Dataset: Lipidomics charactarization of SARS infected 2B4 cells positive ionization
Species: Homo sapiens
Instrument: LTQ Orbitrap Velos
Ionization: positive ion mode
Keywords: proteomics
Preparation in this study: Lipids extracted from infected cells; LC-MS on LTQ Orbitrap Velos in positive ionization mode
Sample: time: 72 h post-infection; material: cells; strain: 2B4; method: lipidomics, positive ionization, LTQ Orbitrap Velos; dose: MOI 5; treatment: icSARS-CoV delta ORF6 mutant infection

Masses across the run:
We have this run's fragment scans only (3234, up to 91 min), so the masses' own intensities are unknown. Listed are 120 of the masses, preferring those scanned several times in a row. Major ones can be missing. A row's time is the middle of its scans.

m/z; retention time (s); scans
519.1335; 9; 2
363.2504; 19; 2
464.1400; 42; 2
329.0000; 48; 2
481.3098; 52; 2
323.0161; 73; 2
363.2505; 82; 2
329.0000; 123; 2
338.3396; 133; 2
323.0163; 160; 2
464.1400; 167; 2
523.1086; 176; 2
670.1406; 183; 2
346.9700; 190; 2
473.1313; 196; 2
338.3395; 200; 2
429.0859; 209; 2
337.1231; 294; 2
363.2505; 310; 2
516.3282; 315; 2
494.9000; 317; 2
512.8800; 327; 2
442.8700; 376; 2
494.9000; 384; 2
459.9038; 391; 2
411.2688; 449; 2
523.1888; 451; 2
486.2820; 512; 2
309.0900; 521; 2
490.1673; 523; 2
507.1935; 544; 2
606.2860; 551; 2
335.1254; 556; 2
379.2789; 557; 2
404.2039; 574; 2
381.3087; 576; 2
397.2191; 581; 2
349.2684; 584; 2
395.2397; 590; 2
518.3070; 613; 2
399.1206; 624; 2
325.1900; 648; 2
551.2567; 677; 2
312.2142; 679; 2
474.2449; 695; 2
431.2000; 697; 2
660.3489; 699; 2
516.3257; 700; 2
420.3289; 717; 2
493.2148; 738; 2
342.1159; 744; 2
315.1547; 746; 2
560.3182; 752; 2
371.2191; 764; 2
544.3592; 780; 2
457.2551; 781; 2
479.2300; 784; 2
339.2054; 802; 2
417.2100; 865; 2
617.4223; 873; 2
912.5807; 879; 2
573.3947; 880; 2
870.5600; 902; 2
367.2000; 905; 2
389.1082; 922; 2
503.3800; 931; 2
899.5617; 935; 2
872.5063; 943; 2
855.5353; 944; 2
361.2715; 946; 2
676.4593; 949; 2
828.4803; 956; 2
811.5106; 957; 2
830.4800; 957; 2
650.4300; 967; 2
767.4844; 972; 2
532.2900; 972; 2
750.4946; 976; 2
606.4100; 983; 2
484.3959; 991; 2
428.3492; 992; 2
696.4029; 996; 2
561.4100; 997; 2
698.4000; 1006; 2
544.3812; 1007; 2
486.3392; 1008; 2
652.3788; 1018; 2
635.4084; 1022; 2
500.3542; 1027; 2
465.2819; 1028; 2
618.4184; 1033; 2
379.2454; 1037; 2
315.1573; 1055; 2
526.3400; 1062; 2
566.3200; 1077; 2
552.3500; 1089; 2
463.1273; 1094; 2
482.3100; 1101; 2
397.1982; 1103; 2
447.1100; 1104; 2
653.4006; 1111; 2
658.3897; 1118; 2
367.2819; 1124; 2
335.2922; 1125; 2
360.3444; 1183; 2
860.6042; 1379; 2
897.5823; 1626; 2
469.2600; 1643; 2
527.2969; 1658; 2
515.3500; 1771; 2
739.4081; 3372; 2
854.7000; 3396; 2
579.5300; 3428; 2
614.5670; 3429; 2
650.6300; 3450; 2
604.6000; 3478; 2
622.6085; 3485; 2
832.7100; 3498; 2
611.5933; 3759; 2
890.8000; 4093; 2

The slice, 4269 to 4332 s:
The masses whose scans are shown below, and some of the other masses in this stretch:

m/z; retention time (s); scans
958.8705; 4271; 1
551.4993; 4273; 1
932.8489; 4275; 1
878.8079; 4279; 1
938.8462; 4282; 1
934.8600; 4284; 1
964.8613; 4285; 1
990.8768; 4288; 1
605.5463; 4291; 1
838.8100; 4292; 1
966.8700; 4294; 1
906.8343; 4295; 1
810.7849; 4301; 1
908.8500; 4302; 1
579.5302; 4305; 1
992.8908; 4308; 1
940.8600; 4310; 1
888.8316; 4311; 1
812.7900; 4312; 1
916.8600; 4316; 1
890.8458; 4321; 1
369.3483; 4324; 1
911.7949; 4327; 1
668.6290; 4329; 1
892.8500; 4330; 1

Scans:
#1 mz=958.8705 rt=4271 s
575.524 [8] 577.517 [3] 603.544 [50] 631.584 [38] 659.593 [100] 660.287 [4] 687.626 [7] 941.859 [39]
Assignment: Ion formula C61H116NO6+; adduct and structure open. Likely class: Glycerolipids.
Peak assignments:
  575.524 = C34H71O6+
  631.584 = C38H79O6+
  659.593 = C43H79O4+
  687.626 = C45H83O4+
  941.859 = C61H113O6+ (loss of NH3)

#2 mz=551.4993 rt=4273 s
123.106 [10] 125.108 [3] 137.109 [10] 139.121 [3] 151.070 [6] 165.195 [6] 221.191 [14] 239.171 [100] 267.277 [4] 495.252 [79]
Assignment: Best ion formula, uncertain: C35H67O4+. This scan alone may not settle the call.

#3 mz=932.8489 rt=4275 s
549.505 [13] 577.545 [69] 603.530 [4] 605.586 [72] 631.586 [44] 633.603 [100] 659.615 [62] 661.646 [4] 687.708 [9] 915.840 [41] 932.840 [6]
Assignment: Best ion formula, uncertain: C59H114NO6+. This scan alone may not settle the call.
Peak assignments:
  603.530 = C39H71O4+
  605.586 = C40H77O3+
  631.586 = C38H79O6+
  659.615 = C40H83O6+
  915.840 = C59H111O6+ (loss of NH3)

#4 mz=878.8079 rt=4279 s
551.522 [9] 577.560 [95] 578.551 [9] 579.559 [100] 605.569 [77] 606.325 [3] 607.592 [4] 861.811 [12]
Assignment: Best ion formula, uncertain: C55H108NO6+. Likely class: Glycerolipids.
Peak assignments:
  578.551 = C37H72NO3+

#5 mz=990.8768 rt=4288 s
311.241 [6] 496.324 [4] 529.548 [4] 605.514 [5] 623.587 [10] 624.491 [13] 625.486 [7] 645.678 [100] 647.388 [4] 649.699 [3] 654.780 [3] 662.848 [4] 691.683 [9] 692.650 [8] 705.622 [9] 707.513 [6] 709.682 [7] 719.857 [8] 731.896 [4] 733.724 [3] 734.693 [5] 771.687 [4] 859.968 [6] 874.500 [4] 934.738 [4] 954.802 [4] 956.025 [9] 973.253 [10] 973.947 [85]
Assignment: Best ion formula, uncertain: C65H116NO5+. Another ion of the same compound would help confirm this.
Peak assignments:
  605.514 = C38H69O5+
  623.587 = C40H79O4+
  624.491 = C40H66NO4+
  625.486 = C40H65O5+
  692.650 = C44H86NO4+
  709.682 = C49H89O2+
  734.693 = C47H92NO4+
  771.687 = C50H91O5+

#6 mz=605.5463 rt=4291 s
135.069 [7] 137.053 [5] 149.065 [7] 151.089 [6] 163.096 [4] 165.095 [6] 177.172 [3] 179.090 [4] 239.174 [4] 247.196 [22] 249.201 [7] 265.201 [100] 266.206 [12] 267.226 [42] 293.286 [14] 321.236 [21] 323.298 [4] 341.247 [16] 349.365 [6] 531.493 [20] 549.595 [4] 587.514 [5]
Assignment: Best ion formula, uncertain: C39H73O4+. This scan alone may not settle the call.

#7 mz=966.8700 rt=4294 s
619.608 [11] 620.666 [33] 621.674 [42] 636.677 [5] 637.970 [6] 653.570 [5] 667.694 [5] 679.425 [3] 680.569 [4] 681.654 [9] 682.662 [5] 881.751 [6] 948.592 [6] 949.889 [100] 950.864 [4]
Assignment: Best ion formula, uncertain: C63H116NO5+. Another ion of the same compound would help confirm this.
Peak assignments:
  619.608 = C45H79+
  620.666 = C42H86NO+
  667.694 = C44H91O3+
  681.654 = C47H85O2+
  682.662 = C43H88NO4+

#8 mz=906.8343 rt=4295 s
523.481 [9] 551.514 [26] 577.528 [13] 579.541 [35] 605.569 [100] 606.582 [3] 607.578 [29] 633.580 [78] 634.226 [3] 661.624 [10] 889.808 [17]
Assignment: Best ion formula, uncertain: C57H112NO6+. This scan alone may not settle the call.
Peak assignments:
  633.580 = C41H77O4+

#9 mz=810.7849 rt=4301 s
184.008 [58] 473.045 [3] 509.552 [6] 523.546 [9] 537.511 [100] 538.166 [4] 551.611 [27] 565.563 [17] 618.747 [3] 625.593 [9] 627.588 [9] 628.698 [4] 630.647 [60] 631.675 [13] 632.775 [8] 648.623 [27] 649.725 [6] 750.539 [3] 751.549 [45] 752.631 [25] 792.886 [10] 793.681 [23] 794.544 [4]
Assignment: Best ion formula, uncertain: C51H104NO5+. This scan alone may not settle the call.

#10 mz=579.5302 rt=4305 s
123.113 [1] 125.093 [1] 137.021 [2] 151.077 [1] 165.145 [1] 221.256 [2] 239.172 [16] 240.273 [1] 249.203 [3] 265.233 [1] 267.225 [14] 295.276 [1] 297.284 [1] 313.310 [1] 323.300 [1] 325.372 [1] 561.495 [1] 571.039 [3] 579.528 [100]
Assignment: Best ion formula, uncertain: C37H71O4+. This scan alone may not settle the call.

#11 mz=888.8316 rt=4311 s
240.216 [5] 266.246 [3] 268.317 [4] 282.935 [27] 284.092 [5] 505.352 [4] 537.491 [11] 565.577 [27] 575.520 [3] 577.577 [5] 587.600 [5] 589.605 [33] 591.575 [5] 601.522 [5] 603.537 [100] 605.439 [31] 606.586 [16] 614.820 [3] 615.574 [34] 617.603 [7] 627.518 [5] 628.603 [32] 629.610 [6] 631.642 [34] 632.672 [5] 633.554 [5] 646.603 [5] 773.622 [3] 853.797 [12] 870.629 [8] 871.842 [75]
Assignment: Best ion formula, uncertain: C57H110NO5+. Likely class: Glycerolipids.
Peak assignments:
  537.491 = C34H65O4+
  591.575 = C39H75O3+
  603.537 = C39H71O4+
  606.586 = C39H76NO3+
  615.574 = C41H75O3+
  628.603 = C42H78NO2+
  629.610 = C39H81O5+
  631.642 = C43H83O2+
  632.672 = C43H86NO+
  853.797 = C57H105O4+ (loss of H2O + NH3)

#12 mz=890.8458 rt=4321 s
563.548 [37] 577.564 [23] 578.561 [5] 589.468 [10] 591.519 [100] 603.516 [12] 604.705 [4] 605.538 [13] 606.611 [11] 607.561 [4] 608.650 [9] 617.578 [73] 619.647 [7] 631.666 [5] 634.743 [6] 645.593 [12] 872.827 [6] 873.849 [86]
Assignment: Best ion formula, uncertain: C57H112NO5+. This scan alone may not settle the call.
Peak assignments:
  606.611 = C40H80NO2+
  607.561 = C39H75O4+
  617.578 = C41H77O3+
  631.666 = C44H87O+

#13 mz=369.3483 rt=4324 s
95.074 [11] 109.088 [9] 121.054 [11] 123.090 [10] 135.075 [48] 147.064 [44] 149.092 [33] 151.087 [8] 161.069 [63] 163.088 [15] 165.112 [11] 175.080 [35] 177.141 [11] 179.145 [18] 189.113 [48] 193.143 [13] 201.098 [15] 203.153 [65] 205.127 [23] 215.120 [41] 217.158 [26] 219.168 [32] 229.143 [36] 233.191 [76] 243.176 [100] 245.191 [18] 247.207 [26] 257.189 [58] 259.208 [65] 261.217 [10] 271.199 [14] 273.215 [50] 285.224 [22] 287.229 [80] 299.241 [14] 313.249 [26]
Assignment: Best ion formula, uncertain: C27H45+. This scan alone may not settle the call. Much of the strong signal is not assigned to this ion.

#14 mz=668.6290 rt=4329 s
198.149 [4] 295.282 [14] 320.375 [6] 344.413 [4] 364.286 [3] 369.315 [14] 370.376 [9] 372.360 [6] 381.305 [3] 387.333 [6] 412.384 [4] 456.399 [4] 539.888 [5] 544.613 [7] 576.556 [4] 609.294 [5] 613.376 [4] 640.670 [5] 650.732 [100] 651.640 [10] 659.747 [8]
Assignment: Best ion formula, uncertain: C45H82NO2+. This scan alone may not settle the call. Much of the strong signal is not assigned to this ion.

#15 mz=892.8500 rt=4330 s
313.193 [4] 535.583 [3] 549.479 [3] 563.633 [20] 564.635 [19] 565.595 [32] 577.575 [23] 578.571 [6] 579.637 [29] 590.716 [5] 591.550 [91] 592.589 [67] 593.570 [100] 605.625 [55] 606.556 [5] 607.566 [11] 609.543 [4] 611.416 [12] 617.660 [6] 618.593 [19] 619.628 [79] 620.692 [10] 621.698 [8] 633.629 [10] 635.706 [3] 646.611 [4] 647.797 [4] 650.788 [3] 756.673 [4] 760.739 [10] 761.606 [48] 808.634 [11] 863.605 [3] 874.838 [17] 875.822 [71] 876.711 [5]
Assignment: Losses from the precursor: NH3 to 875.822, H2O to 874.838.

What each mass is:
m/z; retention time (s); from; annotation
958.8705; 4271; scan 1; C61H116NO6+
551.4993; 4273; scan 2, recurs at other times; tentatively C35H67O4+ (perhaps background, or a peak's tail)
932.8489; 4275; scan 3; tentatively C59H114NO6+
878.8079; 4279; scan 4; tentatively C55H108NO6+
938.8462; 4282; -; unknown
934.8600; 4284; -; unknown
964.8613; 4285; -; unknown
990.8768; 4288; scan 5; tentatively C65H116NO5+
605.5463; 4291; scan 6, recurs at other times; tentatively C39H73O4+ (perhaps background, or a peak's tail)
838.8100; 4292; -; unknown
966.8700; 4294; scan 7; tentatively C63H116NO5+
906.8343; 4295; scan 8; tentatively C57H112NO6+
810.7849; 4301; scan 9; tentatively C51H104NO5+
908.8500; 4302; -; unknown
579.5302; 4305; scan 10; tentatively C37H71O4+
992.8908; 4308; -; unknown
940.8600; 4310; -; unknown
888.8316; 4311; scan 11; tentatively C57H110NO5+
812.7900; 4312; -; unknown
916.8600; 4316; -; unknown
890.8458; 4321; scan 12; tentatively C57H112NO5+
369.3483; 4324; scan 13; tentatively C27H45+ (the spectrum may be mixed)
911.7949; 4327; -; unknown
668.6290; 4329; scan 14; tentatively C45H82NO2+ (the spectrum may be mixed)
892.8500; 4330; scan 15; unknown